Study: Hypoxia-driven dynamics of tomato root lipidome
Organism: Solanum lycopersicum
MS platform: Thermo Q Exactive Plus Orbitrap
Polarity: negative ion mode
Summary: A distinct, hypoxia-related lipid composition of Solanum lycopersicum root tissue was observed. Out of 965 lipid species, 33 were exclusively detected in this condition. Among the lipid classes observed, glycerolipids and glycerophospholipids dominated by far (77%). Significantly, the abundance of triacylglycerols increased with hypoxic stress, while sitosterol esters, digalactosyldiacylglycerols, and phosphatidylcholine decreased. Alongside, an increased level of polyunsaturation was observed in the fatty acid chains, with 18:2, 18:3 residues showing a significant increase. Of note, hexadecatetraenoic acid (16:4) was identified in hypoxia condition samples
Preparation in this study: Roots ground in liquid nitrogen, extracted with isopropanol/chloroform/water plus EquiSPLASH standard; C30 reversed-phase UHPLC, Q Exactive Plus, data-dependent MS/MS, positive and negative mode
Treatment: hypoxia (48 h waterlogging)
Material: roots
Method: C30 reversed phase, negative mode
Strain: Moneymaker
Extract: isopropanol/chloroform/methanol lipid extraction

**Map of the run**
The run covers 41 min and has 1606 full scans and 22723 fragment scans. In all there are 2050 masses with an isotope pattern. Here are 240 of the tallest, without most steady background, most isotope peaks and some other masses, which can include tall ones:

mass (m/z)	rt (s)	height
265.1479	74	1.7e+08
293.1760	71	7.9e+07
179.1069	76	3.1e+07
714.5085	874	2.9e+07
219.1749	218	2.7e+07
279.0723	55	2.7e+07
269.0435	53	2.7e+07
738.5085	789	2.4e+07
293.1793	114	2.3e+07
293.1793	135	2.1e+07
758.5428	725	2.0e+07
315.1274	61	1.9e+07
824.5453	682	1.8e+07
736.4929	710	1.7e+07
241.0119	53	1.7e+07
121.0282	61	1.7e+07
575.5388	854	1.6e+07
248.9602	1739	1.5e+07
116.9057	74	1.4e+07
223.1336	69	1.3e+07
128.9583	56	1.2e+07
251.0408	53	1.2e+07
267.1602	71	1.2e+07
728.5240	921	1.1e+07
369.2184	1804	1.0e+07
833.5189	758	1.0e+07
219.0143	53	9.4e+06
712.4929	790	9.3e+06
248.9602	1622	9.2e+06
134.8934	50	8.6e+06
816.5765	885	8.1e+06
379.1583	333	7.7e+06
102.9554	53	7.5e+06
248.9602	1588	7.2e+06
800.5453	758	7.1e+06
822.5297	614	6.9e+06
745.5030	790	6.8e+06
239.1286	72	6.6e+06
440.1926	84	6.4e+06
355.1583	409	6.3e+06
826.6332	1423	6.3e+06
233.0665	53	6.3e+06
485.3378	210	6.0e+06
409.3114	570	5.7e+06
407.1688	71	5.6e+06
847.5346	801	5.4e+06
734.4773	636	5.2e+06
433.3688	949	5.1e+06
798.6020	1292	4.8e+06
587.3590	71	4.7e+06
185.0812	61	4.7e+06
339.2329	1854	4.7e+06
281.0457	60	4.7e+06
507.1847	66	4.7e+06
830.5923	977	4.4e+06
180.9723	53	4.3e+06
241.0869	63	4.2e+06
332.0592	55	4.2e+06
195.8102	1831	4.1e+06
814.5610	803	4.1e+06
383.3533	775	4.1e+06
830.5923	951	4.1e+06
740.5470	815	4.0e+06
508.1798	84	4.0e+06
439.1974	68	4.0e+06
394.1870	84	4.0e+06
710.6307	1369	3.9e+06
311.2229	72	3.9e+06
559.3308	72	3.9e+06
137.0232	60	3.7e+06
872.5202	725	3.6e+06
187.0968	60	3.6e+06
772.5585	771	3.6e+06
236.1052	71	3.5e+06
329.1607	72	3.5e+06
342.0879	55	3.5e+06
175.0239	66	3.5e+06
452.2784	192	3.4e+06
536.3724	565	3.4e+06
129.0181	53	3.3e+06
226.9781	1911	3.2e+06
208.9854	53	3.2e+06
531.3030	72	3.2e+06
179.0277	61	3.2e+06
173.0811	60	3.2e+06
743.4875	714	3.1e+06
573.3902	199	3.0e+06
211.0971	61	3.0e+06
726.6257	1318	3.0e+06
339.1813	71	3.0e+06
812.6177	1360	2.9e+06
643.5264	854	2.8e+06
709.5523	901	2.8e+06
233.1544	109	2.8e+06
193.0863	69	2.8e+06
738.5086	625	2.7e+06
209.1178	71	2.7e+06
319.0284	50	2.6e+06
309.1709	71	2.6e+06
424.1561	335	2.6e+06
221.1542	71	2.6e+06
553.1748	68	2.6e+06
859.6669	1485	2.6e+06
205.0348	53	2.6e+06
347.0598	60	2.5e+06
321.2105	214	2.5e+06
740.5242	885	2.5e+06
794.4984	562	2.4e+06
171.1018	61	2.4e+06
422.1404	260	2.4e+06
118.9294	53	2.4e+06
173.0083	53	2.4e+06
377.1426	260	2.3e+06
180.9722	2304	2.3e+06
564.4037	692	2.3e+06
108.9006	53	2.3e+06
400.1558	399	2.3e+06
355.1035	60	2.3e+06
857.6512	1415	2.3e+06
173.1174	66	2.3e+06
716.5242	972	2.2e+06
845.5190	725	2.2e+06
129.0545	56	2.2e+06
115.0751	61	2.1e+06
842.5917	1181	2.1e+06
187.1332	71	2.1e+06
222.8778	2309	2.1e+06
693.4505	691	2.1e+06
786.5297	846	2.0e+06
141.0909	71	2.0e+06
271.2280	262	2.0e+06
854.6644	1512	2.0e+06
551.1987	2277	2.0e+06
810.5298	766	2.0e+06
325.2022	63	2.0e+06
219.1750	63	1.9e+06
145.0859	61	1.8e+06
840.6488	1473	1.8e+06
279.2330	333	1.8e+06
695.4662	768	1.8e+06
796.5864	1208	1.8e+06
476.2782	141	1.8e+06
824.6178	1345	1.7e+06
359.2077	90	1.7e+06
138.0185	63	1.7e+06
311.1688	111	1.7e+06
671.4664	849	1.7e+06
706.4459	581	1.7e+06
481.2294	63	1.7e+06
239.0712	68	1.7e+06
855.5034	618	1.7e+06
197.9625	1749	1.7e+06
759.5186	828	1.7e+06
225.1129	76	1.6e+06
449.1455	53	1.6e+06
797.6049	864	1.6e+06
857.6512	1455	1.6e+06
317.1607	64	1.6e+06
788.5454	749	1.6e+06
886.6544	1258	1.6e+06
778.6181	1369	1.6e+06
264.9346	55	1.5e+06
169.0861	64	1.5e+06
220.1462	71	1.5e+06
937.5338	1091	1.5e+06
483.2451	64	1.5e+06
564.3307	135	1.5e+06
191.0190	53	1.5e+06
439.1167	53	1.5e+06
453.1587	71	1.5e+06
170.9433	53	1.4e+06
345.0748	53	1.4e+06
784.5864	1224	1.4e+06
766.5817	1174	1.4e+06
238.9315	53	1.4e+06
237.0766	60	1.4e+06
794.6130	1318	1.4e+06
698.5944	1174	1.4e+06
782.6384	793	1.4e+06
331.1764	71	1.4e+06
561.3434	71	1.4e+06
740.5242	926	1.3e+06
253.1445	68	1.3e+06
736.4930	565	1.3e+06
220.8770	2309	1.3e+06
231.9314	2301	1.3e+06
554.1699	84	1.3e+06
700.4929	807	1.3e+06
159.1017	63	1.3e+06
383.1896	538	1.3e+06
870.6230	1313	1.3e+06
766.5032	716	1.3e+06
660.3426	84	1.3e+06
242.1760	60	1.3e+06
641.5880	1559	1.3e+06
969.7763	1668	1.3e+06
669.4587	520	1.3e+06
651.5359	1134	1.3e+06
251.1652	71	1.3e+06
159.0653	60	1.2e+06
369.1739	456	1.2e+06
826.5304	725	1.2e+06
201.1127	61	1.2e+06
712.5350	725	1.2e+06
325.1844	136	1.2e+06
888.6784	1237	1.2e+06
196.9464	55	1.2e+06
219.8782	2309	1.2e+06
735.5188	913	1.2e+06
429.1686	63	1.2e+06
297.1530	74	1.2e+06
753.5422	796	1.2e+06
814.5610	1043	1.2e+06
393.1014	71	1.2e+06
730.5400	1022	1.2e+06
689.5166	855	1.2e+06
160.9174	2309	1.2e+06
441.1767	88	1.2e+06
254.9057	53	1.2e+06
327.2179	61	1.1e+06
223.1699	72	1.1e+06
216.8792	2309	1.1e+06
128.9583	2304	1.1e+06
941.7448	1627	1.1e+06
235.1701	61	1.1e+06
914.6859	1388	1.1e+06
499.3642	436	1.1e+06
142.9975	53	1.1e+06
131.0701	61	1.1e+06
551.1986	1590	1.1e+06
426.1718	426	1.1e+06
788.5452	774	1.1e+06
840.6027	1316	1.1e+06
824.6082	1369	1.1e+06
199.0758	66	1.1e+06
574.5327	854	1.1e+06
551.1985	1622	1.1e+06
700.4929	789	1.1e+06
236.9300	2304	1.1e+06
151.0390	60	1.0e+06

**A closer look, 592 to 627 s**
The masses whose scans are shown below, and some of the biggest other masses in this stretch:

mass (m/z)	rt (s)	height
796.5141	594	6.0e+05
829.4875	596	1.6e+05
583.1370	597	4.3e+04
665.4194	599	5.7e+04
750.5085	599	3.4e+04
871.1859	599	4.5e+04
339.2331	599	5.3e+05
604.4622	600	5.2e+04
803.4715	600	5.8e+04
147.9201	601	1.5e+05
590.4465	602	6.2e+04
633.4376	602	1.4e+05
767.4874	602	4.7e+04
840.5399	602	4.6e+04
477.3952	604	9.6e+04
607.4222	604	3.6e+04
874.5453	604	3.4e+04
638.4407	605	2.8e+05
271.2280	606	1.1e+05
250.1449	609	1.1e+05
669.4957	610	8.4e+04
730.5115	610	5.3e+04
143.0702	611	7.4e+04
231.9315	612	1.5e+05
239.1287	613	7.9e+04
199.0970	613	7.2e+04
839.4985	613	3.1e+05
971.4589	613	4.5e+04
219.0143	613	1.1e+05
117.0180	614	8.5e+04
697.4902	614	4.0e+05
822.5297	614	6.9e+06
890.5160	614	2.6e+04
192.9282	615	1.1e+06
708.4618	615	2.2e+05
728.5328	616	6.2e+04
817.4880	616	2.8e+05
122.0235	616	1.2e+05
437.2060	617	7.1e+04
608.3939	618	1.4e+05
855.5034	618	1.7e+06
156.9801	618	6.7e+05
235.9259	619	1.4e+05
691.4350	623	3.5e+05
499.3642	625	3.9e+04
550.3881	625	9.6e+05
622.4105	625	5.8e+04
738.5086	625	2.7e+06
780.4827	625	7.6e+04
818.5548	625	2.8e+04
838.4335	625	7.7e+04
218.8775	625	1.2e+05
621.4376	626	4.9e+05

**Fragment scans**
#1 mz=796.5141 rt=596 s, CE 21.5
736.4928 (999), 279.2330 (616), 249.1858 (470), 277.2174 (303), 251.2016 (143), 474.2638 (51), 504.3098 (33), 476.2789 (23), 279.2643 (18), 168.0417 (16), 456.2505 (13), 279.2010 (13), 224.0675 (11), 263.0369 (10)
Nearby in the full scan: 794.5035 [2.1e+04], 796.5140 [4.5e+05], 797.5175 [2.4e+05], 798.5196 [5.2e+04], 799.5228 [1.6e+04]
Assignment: PC 16:3_18:2, C42H74NO8P, [M+HCOO]-; phosphatidylcholine by its class-specific fragments. Double-bond positions are not determined.
Fragment ions: 736.4928 C41H71NO8P- loss of C2H4O2; 474.2638 C23H41NO7P-; 279.2330 C18H31O2-; 277.2174 C18H29O2-; 251.2016 C16H27O2-; 249.1858 C16H25O2-

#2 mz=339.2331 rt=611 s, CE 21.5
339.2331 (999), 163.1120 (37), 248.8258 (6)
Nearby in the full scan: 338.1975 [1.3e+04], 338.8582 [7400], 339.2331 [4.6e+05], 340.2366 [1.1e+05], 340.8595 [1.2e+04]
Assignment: Likely 2,2`-Methylenebis(6-tert-butyl-p-cresol), Cc1cc(Cc2cc(C)cc(C(C)(C)C)c2O)c(O)c(C(C)(C)C)c1 (C23H32O2, [M-H]-).
Candidates for C23H32O2 [M-H]-, with the chance of each: 2,2`-Methylenebis(6-tert-butyl-p-cresol), Cc1cc(Cc2cc(C)cc(C(C)(C)C)c2O)c(O)c(C(C)(C)C)c1, p=85%; something else, p=15%
Fragment ions: 339.2331 C23H31O2- (precursor); 163.1120 C11H15O-

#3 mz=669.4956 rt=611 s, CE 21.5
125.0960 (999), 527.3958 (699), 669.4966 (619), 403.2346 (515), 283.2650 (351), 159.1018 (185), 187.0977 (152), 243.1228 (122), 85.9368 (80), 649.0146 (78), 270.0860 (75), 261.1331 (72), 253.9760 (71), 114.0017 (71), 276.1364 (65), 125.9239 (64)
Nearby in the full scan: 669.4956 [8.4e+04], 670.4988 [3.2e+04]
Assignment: Ion formula C38H69O9-; adduct and structure open. Class: Fatty Acyls.
Fragment ions: 669.4966 C38H69O9- (precursor); 527.3958 C30H55O7-; 403.2346 C20H35O8-; 283.2650 C18H35O2-; 243.1228 C12H19O5-; 187.0977 C9H15O4-; 159.1018 C8H15O3-

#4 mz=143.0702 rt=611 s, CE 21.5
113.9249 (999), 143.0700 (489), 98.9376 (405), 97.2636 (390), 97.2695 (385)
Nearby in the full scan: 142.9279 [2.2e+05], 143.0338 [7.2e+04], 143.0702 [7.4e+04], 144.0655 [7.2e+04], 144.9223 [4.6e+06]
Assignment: Reads as inorganic or metal-containing ion. The spectrum may be mixed.

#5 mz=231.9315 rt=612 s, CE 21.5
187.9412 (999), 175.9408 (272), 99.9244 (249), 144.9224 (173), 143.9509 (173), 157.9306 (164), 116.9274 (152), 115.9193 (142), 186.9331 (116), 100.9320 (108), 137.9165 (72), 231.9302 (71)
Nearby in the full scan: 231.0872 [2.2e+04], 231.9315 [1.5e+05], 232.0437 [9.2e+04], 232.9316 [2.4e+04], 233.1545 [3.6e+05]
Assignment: Reads as inorganic or metal-containing ion.

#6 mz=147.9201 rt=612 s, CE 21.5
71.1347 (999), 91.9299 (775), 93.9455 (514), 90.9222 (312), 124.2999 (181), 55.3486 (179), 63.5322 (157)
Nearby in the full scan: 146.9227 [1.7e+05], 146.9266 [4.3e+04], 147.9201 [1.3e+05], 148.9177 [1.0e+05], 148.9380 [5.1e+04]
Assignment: Reads as inorganic or metal-containing ion. This scan alone may not settle the call.

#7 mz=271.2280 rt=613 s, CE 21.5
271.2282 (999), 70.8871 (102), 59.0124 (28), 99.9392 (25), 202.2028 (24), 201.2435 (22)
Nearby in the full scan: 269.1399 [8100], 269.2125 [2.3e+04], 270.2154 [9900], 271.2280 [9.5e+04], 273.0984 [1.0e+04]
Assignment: Ion formula probably C16H31O3-.

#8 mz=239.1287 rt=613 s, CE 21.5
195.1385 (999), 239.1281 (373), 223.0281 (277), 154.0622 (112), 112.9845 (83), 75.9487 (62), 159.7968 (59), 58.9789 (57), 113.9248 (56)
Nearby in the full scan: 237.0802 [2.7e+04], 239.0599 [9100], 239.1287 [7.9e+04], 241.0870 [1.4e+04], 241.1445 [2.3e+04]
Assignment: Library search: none. Tentative formulas, best first: C13H19O4-, score 0.35. Losses from the precursor: CO2 to 195.1385.

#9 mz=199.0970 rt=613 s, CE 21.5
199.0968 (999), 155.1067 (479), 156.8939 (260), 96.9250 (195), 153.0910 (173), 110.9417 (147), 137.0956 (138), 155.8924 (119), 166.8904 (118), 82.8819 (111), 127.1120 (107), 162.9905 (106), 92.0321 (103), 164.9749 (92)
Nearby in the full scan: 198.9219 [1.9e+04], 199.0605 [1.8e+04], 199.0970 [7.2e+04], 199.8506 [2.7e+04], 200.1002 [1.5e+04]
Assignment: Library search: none. No confident formula. Losses from the precursor: CO2 to 155.1067, CH2O2 to 153.0910.

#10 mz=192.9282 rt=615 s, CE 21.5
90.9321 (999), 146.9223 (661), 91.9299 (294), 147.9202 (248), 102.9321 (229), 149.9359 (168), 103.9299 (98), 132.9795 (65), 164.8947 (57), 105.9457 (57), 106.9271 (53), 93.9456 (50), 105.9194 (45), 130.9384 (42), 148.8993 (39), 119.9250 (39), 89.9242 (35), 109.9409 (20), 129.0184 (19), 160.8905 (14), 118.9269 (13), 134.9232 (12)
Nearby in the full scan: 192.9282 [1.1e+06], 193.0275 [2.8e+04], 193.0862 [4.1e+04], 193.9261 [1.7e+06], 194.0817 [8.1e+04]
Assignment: Reads as inorganic or metal-containing ion.

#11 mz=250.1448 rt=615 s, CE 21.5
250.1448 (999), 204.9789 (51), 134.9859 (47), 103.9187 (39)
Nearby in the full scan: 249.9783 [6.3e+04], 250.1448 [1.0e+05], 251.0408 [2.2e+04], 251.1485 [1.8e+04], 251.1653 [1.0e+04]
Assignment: Reads as inorganic or metal-containing ion. This scan alone may not settle the call.

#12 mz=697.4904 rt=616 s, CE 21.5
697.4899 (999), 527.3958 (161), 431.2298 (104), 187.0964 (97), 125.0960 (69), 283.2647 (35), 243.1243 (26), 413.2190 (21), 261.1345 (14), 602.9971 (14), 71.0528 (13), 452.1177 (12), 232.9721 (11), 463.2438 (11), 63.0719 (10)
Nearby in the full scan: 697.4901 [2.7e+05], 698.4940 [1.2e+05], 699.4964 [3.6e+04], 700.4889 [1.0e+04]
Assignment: Ion formula probably C39H69O10-.
Fragment ions: 697.4899 C39H69O10- (precursor); 527.3958 C30H55O7-; 431.2298 C21H35O9-; 413.2190 C21H33O8-; 283.2647 C18H35O2-; 261.1345 C12H21O6-; 243.1243 C12H19O5-

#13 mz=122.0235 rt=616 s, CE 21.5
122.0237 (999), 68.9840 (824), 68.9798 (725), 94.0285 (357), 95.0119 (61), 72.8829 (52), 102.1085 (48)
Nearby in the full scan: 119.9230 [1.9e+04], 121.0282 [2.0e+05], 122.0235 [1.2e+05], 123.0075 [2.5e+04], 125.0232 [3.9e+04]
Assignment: Reads as inorganic or metal-containing ion.

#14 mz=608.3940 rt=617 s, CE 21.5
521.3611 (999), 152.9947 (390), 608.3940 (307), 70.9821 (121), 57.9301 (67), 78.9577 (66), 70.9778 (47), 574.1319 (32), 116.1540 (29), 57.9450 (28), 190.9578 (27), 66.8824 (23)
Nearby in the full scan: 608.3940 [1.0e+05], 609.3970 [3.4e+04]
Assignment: Probably PS O-24:0, C30H60NO9P, as [M-H]-.
Fragment ions: 608.3940 C30H59NO9P- (precursor); 521.3611 C27H54O7P- loss of C3H5NO2

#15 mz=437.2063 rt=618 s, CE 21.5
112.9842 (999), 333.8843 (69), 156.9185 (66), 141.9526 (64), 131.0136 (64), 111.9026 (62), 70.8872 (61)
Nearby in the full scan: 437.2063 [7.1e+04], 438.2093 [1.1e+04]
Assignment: Ion formula probably C23H30N2NaO5-. Another ion of the same compound would help confirm this.

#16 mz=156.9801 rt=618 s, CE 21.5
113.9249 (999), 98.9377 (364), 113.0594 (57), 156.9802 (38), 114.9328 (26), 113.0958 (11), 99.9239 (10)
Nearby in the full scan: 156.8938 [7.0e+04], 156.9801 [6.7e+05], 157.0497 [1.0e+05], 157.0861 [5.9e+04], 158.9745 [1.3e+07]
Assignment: Reads as inorganic or metal-containing ion.

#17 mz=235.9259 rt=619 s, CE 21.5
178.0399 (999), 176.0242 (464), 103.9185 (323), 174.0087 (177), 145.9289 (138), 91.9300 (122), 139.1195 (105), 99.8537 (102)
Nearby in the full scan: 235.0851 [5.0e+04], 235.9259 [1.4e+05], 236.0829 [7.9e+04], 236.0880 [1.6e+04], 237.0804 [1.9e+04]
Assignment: Reads as inorganic or metal-containing ion. This scan alone may not settle the call.

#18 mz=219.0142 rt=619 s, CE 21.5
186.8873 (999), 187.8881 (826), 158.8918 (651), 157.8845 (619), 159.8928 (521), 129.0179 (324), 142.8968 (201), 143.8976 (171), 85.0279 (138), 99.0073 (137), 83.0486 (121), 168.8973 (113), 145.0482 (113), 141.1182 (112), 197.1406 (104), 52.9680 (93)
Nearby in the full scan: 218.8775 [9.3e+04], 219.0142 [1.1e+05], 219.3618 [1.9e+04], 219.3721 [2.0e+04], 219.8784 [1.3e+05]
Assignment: Reads as inorganic or metal-containing ion. The spectrum may be mixed.

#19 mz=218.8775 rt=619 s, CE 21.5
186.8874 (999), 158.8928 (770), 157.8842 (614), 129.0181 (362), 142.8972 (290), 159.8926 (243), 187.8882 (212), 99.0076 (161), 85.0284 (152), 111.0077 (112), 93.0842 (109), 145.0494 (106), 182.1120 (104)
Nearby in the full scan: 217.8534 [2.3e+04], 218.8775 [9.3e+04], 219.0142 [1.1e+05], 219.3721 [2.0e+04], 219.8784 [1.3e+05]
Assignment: Reads as inorganic or metal-containing ion. The spectrum may be mixed.

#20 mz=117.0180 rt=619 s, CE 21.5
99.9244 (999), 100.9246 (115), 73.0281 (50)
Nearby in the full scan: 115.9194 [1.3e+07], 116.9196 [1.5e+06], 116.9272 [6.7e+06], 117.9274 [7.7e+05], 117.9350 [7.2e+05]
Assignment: Reads as inorganic or metal-containing ion. This scan alone may not settle the call. The spectrum may be mixed.

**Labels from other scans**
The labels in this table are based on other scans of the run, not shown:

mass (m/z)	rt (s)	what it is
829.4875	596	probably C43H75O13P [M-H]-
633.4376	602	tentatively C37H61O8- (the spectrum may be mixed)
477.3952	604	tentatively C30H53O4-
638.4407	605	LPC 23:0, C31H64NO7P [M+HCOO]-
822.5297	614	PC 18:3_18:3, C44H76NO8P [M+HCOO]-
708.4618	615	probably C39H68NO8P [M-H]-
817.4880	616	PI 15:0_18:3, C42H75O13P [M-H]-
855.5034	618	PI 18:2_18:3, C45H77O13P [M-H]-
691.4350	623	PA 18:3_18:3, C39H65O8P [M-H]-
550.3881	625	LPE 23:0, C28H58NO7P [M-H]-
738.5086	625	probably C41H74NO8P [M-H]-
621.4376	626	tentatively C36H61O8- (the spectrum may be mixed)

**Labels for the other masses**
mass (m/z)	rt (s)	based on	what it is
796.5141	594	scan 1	PC 16:3_18:2, C42H74NO8P [M+HCOO]-
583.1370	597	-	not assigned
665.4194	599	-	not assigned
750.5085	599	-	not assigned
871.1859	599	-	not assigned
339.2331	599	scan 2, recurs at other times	likely 2,2`-Methylenebis(6-tert-butyl-p-cresol), C23H32O2 [M-H]-, usually a lab contaminant (perhaps background, or a peak's tail)
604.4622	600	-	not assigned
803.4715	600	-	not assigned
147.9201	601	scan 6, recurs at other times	probably an inorganic or metal-containing ion (perhaps background, or a peak's tail)
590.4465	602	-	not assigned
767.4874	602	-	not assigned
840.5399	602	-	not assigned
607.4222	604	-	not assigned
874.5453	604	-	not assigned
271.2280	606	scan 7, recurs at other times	tentatively C16H31O3- (perhaps background, or a peak's tail)
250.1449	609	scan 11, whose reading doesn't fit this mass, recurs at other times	not assigned (perhaps background, or a peak's tail)
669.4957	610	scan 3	C38H69O9-
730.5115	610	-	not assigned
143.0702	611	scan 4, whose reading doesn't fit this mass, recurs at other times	not assigned (perhaps background, or a peak's tail)
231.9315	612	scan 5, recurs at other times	probably an inorganic or metal-containing ion (perhaps background, or a peak's tail)
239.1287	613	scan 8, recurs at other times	not assigned (perhaps background, or a peak's tail)
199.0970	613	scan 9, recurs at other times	not assigned (perhaps background, or a peak's tail)
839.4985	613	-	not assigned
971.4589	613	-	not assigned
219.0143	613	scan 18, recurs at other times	probably an inorganic or metal-containing ion (perhaps background, or a peak's tail)
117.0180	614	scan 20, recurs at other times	probably an inorganic or metal-containing ion (perhaps background, or a peak's tail)
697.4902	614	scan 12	tentatively C39H69O10-
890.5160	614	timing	probably [M+HCOO+HCOONa]- of the molecule that gives 822.5297 (PC 18:3_18:3)
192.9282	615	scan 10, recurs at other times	probably an inorganic or metal-containing ion (perhaps background, or a peak's tail)
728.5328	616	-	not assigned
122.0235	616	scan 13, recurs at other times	probably an inorganic or metal-containing ion (perhaps background, or a peak's tail)
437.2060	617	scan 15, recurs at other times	tentatively C23H30N2NaO5- (perhaps background, or a peak's tail)
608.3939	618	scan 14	likely PS O-24:0, C30H60NO9P [M-H]-
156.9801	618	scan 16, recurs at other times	probably an inorganic or metal-containing ion (perhaps background, or a peak's tail)
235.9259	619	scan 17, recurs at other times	probably an inorganic or metal-containing ion (perhaps background, or a peak's tail)
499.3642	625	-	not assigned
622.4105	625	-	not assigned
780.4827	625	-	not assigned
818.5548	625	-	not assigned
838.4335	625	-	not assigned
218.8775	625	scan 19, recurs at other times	probably an inorganic or metal-containing ion (perhaps background, or a peak's tail)

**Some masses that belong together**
- At 614 s, 2 masses probably come from one molecule, PC 18:3_18:3 (C44H76NO8P): 822.5297 [M+HCOO]- and 890.5160 [M+HCOO+HCOONa]-.